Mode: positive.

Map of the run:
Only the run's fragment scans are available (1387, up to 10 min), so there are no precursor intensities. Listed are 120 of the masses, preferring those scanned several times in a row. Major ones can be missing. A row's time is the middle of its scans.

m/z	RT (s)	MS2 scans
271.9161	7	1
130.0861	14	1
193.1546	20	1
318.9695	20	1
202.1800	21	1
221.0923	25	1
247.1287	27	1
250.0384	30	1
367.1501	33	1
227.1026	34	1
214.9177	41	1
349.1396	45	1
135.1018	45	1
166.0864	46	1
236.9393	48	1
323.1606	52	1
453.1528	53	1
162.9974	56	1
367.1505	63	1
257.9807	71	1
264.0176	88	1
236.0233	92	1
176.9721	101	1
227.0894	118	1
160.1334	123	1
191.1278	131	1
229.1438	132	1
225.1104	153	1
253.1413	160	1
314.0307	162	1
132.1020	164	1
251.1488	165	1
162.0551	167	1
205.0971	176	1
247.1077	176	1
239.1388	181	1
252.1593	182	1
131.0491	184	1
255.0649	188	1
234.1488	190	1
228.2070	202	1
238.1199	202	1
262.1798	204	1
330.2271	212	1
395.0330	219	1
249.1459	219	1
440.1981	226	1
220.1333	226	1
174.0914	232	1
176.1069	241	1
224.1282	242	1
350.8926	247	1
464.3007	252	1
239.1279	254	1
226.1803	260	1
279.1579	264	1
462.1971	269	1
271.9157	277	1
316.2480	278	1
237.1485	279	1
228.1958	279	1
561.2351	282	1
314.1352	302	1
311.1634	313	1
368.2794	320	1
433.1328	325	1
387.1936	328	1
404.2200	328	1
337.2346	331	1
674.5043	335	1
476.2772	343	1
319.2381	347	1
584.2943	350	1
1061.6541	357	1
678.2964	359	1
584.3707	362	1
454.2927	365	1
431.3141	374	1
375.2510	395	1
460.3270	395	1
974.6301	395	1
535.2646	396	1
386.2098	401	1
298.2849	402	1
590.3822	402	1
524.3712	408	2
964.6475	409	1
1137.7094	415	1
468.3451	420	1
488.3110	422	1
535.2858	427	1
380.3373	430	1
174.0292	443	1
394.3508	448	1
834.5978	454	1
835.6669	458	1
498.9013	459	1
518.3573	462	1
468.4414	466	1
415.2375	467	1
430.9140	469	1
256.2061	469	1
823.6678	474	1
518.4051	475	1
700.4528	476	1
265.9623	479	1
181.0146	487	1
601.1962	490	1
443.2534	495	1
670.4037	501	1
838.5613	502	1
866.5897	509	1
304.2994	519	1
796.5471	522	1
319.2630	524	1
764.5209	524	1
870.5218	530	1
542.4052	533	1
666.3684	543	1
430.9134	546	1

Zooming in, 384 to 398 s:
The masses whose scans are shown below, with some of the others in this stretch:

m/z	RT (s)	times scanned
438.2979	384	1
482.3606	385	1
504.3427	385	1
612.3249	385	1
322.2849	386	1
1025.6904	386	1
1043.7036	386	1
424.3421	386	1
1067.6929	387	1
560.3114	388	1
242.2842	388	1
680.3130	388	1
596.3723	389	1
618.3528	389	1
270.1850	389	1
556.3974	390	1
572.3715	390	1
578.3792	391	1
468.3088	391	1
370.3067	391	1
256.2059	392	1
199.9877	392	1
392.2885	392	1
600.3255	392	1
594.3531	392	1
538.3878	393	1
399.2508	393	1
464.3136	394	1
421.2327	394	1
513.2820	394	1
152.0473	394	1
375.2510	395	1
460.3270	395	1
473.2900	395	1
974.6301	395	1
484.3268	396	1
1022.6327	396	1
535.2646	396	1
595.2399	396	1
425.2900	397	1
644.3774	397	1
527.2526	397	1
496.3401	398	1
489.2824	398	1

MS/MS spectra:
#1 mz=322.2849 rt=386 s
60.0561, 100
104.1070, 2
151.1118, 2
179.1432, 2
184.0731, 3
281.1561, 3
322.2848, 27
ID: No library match. Tentative formulas, best first: C19H36N3O+ 0.76. If right, neutral C19H35N3O, [M+H]+.

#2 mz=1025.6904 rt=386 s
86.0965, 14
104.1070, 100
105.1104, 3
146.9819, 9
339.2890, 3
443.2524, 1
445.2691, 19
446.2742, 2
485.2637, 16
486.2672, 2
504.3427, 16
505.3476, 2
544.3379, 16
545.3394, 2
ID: Tentative composition C52H103N2O13P2+. This ion alone may not settle the call. (p = 0.71).
Peak assignments:
86.0965 = C5H12N+
104.1070 = C5H14NO+

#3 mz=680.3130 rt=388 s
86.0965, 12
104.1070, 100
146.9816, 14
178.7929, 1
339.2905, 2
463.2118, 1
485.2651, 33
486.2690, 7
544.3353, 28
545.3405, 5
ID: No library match. No formula scored well. Low-mass fragments fit 104.1070 C5H14NO+, 86.0965 C5H12N+.

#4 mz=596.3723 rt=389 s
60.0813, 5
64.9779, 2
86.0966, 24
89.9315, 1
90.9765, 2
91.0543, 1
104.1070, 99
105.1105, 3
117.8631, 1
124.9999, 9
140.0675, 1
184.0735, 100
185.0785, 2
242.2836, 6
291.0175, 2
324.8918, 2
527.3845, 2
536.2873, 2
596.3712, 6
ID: Level 3: LPC 24:6 | C32H54NO7P | [M+H]+.
Peak assignments:
60.0813 = C3H10N+
86.0966 = C5H12N+
104.1070 = C5H14NO+
124.9999 = C2H6O4P+
184.0735 = C5H15NO4P+
242.2836 = C16H36N+
596.3712 = precursor

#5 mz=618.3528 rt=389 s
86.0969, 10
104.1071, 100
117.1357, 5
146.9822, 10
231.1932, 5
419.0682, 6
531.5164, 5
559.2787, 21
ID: Elutes with scan 4, and together they fit one molecule, C32H54NO7P, as [M+H]+ there and [M+Na]+ here. Likely the lipid LPC 24:6 (C32H54NO7P, [M+Na]+). (p = 0.81).
Peak assignments:
86.0969 = C5H12N+
104.1071 = C5H14NO+
146.9822 = C2H5NaO4P+
559.2787 = C29H45NaO7P+

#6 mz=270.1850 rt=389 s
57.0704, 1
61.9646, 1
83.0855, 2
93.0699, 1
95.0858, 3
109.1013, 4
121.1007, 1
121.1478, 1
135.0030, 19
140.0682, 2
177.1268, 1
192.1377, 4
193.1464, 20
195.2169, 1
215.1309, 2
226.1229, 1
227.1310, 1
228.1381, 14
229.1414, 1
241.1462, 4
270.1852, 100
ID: Tentative composition C18H24NO+. A better scan would help confirm this. (p = 0.84).
Peak assignments:
57.0704 = C4H9+
83.0855 = C6H11+
93.0699 = C7H9+
95.0858 = C7H11+
109.1013 = C8H13+
121.1007 = C9H13+
177.1268 = C12H17O+
192.1377 = C12H18NO+
193.1464 = C12H19NO+•
226.1229 = C15H16NO+
228.1381 = C15H18NO+
241.1462 = C16H19NO+•
270.1852 = precursor

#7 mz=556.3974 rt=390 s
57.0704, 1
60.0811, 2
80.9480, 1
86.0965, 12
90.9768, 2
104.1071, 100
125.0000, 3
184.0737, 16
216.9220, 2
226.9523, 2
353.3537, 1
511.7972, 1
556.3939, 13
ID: Tentative composition C27H59NO8P+. (p = 0.72). Class: Glycerophospholipids. This ion alone may not settle the call.
Peak assignments:
86.0965 = C5H12N+
104.1071 = C5H14NO+
184.0737 = C5H15NO4P+
556.3939 = precursor

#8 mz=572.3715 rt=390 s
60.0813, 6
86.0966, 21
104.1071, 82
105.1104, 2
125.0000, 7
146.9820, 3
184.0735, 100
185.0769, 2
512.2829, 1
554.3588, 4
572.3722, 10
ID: [M+H]+ of LPC 22:4, C30H54NO7P. (p = 0.96).
Peak assignments:
60.0813 = C3H10N+
86.0966 = C5H12N+
104.1071 = C5H14NO+
125.0000 = C2H6O4P+
184.0735 = C5H15NO4P+
572.3722 = precursor

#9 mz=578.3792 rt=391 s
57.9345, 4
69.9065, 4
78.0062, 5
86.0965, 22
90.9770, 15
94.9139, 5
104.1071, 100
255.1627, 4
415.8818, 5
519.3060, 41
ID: Likely formula C27H58NO8P ([M+Na]+, ion C27H58NNaO8P+). (p = 0.71). Class: Glycerophospholipids.
Peak assignments:
86.0965 = C5H12N+
104.1071 = C5H14NO+
519.3060 = C24H49NaO8P+

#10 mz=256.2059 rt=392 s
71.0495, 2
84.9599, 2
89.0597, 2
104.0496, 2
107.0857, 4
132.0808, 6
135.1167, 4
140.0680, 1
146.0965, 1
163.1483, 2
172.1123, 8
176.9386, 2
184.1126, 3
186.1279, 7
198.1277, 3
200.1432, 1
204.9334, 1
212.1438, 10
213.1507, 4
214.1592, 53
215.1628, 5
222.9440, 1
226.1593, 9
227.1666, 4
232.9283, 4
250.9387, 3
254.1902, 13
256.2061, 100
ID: Tentative composition C18H26N+. (p = 0.69).
Peak assignments:
104.0496 = C7H6N+
107.0857 = C8H11+
132.0808 = C9H10N+
135.1167 = C10H15+
172.1123 = C12H14N+
184.1126 = C13H14N+
186.1279 = C13H16N+
198.1277 = C14H16N+
212.1438 = C15H18N+
214.1592 = C15H20N+
226.1593 = C16H20N+
256.2061 = precursor
Possible structures for C18H25N [M+H]+ (probability):
3,5-diethyl-1-phenyl-2-propyl-2H-pyridine, CCCC1C(CC)=CC(CC)=CN1c1ccccc1: 47%
other: 53%

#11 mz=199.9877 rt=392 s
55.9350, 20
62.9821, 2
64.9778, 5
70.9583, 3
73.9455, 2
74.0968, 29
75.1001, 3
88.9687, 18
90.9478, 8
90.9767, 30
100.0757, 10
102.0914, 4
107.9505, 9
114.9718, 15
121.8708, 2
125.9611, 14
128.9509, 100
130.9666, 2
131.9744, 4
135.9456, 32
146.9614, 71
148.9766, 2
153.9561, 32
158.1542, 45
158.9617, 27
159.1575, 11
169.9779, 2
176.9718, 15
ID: Likely inorganic or metal-containing ion. (p = 0.80)

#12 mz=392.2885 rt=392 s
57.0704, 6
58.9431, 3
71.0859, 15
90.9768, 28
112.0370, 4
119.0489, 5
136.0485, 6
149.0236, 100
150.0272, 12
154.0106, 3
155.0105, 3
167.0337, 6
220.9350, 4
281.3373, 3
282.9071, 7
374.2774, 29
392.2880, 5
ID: Likely formula C20H39N3O3 ([M+Na]+, ion C20H39N3NaO3+). A better scan would help confirm this. (p = 0.90).
Peak assignments:
57.0704 = C4H9+
71.0859 = C5H11+
119.0489 = C8H7O+
136.0485 = C4H7N3NaO+
149.0236 = C8H5O3+
374.2774 = C20H37N3NaO2+
392.2880 = precursor

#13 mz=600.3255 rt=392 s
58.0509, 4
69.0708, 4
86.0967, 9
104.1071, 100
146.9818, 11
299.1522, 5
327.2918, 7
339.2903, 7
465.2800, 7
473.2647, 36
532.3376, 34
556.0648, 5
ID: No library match. No formula scored well. Low-mass fragments fit 104.1071 C5H14NO+, 86.0967 C5H12N+.

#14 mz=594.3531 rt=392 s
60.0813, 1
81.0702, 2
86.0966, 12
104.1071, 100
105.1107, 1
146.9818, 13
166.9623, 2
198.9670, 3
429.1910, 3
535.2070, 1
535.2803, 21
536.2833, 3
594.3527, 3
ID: Appears at about the same time as scan 8, and the two masses fit one molecule, C30H54NO7P, as [M+H]+ there and [M+Na]+ here. A weak lead: LPC 22:4, C30H54NO7P, [M+Na]+. (p = 0.62).
Peak assignments:
86.0966 = C5H12N+
104.1071 = C5H14NO+
146.9818 = C2H5NaO4P+
535.2803 = C27H45NaO7P+
594.3527 = precursor

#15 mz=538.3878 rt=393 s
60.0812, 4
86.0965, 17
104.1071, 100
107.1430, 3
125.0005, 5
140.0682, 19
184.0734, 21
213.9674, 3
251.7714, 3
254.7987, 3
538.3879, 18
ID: A weak lead: LPC 19:0, C27H56NO7P, [M+H]+. (p = 0.54).
Peak assignments:
86.0965 = C5H12N+
104.1071 = C5H14NO+
125.0005 = C2H6O4P+
184.0734 = C5H15NO4P+
538.3879 = precursor

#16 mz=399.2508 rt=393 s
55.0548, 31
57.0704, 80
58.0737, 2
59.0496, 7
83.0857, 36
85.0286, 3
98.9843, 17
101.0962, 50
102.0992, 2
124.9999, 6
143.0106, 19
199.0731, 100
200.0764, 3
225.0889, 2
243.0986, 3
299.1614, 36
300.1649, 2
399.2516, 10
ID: Likely Tri(butoxyethyl)phosphate, CCCCOCCOP(=O)(OCCOCCCC)OCCOCCCC (C18H39O7P, [M+H]+). (p = 0.86).
Peak assignments:
55.0548 = C4H7+
57.0704 = C4H9+ (*CCCC)
59.0496 = C3H7O+
83.0857 = C6H11+
98.9843 = H4O4P+
101.0962 = C6H13O+ (*CCOCCCC)
124.9999 = C2H6O4P+
143.0106 = C2H8O5P+
199.0731 = C6H16O5P+
299.1614 = C12H28O6P+ (*OP(=O)(OCCOCCCC)OCCOCCCC)
399.2516 = precursor
Possible structures for C18H39O7P [M+H]+ (probability):
Tri(butoxyethyl)phosphate, CCCCOCCOP(=O)(OCCOCCCC)OCCOCCCC: 86%
other: 14%

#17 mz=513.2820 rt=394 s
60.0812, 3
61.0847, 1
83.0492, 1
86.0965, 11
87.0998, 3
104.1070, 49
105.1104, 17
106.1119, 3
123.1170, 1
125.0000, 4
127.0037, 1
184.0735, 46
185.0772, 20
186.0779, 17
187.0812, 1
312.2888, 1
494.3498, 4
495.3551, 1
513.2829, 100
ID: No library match. No formula scored well. Low-mass fragments fit 104.1070 C5H14NO+, 86.0965 C5H12N+, 60.0812 C3H10N+.

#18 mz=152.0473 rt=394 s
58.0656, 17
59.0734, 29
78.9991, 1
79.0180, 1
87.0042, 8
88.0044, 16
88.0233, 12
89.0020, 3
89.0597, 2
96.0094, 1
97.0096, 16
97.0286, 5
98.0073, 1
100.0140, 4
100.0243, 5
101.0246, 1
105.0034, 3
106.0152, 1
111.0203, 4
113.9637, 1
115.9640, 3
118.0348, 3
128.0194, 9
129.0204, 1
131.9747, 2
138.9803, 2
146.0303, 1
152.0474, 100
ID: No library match. No formula scored well. Low-mass fragments fit 97.0286 C5H5O2+, 89.0597 C4H9O2+, 58.0656 C3H8N+.

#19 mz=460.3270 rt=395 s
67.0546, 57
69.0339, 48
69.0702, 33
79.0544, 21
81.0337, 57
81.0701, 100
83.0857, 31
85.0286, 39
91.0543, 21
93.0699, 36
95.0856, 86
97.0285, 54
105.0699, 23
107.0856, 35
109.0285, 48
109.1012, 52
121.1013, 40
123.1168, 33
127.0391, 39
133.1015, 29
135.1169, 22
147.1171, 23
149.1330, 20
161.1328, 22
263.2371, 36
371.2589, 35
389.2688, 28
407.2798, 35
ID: A weak lead: FA 18:2 ester of glucose, C24H42O7, [M+NH4]+. (p = 0.51).
Peak assignments:
67.0546 = C5H7+
69.0339 = C4H5O+
69.0702 = C5H9+
79.0544 = C6H7+
81.0337 = C5H5O+
81.0701 = C6H9+
83.0857 = C6H11+
85.0286 = C4H5O2+
91.0543 = C7H7+
93.0699 = C7H9+
95.0856 = C7H11+
97.0285 = C5H5O2+
105.0699 = C8H9+
107.0856 = C8H11+
109.0285 = C6H5O2+
109.1012 = C8H13+
121.1013 = C9H13+
123.1168 = C9H15+
127.0391 = C6H7O3+
133.1015 = C10H13+
135.1169 = C10H15+
147.1171 = C11H15+
149.1330 = C11H17+
161.1328 = C12H17+
263.2371 = C18H31O+
371.2589 = C24H35O3+
389.2688 = C24H37O4+
407.2798 = C24H39O5+

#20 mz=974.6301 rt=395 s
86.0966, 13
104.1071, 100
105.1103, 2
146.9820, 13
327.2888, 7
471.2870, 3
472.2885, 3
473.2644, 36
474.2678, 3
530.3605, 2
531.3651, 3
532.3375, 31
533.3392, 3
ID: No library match. No formula scored well. Low-mass fragments fit 104.1071 C5H14NO+, 86.0966 C5H12N+.

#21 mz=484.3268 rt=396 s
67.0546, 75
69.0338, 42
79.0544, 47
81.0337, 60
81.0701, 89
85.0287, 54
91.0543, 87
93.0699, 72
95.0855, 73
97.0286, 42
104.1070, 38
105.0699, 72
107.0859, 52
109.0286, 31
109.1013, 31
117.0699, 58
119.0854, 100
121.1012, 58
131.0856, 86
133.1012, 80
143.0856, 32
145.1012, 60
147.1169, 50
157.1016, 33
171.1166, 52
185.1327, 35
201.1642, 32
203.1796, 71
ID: Tentative composition C26H46NO7+. (p = 0.87).
Peak assignments:
67.0546 = C5H7+
69.0338 = C4H5O+
79.0544 = C6H7+
81.0337 = C5H5O+
81.0701 = C6H9+
85.0287 = C4H5O2+
91.0543 = C7H7+
93.0699 = C7H9+
95.0855 = C7H11+
97.0286 = C5H5O2+
105.0699 = C8H9+
107.0859 = C8H11+
109.0286 = C6H5O2+
109.1013 = C8H13+
117.0699 = C9H9+
119.0854 = C9H11+
121.1012 = C9H13+
131.0856 = C10H11+
133.1012 = C10H13+
143.0856 = C11H11+
145.1012 = C11H13+
147.1169 = C11H15+
157.1016 = C12H13+
171.1166 = C13H15+
185.1327 = C14H17+
201.1642 = C15H21+
203.1796 = C15H23+

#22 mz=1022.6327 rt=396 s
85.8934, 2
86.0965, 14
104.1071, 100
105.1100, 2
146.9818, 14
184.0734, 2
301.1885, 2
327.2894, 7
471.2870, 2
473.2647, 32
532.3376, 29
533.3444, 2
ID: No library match. No formula scored well. Low-mass fragments fit 104.1071 C5H14NO+, 86.0965 C5H12N+.

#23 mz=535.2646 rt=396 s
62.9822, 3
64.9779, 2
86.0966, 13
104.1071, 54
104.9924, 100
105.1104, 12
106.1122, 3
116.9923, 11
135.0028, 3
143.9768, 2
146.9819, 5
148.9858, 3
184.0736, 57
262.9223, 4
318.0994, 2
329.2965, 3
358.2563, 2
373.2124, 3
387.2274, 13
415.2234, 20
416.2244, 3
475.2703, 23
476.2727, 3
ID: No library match. No formula scored well. Low-mass fragments fit 104.1071 C5H14NO+, 86.0966 C5H12N+.

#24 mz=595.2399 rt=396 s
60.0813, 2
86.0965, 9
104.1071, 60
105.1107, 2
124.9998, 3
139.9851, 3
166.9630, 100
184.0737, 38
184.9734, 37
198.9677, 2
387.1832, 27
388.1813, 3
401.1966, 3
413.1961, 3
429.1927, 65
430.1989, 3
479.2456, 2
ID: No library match. No formula scored well. Low-mass fragments fit 104.1071 C5H14NO+, 86.0965 C5H12N+.

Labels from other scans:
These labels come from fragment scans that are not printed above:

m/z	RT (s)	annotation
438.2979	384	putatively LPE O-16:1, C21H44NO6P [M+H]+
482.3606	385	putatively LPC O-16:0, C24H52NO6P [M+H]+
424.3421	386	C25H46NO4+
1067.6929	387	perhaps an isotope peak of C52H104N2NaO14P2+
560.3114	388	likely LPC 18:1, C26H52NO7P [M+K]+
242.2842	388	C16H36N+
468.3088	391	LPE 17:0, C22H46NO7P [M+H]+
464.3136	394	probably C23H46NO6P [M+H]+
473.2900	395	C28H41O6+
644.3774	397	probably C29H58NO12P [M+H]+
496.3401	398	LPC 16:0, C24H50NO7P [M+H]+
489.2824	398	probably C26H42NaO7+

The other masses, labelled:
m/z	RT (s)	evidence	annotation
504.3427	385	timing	probably [M+Na]+ of the molecule that gives 482.3606 (putatively LPC O-16:0)
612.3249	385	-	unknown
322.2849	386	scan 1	unknown
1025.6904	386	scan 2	tentatively C52H103N2O13P2+
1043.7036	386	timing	probably [2M+H]+ of the molecule that gives 560.3114 (likely LPC 18:1)
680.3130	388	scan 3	unknown
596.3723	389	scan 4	LPC 24:6, C32H54NO7P [M+H]+
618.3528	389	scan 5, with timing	probably [M+Na]+ of the molecule that gives 596.3723 (LPC 24:6)
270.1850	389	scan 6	tentatively C18H24NO+
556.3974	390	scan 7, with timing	probably [M+H]+ of the molecule that gives 578.3792 (C27H58NO8P)
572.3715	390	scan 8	LPC 22:4, C30H54NO7P [M+H]+
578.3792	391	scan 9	probably C27H58NO8P [M+Na]+
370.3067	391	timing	probably [M+H]+ of the molecule that gives 392.2885 (C20H39N3O3)
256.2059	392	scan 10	tentatively C18H26N+
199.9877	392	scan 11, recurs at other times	probably an inorganic or metal-containing ion (perhaps background, or a peak's tail)
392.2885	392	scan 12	probably C20H39N3O3 [M+Na]+
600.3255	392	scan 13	unknown
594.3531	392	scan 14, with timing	probably [M+Na]+ of the molecule that gives 572.3715 (LPC 22:4)
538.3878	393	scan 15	tentatively LPC 19:0, C27H56NO7P [M+H]+
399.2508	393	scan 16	likely Tri(butoxyethyl)phosphate, C18H39O7P [M+H]+, usually a lab contaminant
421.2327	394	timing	probably [M+Na]+ of the molecule that gives 399.2508 (likely Tri(butoxyethyl)phosphate), usually a lab contaminant
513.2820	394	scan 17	unknown
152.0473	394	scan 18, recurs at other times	unknown (perhaps background, or a peak's tail)
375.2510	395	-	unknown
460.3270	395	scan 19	tentatively FA 18:2 ester of glucose, C24H42O7 [M+NH4]+
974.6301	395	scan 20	unknown
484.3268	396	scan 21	tentatively C26H46NO7+
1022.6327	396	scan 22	unknown
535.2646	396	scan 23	unknown
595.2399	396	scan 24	unknown
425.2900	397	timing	probably [M+H-H2O]+ of the molecule that gives 460.3270 (tentatively FA 18:2 ester of glucose)
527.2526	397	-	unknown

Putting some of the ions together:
- At 385 s, 2 masses probably come from one molecule, putatively LPC O-16:0 (C24H52NO6P): 482.3606 [M+H]+ and 504.3427 [M+Na]+.
- At 388 s, 2 masses probably come from one molecule, likely LPC 18:1 (C26H52NO7P): 560.3114 [M+K]+ and 1043.7036 [2M+H]+.
- At 389 s, 2 masses probably come from one molecule, LPC 24:6 (C32H54NO7P): 596.3723 [M+H]+ and 618.3528 [M+Na]+.
- At 390 s, 2 masses probably come from one molecule, LPC 22:4 (C30H54NO7P): 572.3715 [M+H]+ and 594.3531 [M+Na]+.
- At 391 s, 2 masses probably come from one molecule, C27H58NO8P: 578.3792 [M+Na]+ and 556.3974 [M+H]+.
- At 392 s, 2 masses probably come from one molecule, C20H39N3O3: 392.2885 [M+Na]+ and 370.3067 [M+H]+.
- At 393 s, 2 masses probably come from one molecule, likely Tri(butoxyethyl)phosphate (C18H39O7P), usually a lab contaminant: 399.2508 [M+H]+ and 421.2327 [M+Na]+.
- At 395 s, 2 masses probably come from one molecule, tentatively FA 18:2 ester of glucose (C24H42O7): 460.3270 [M+NH4]+ and 425.2900 [M+H-H2O]+.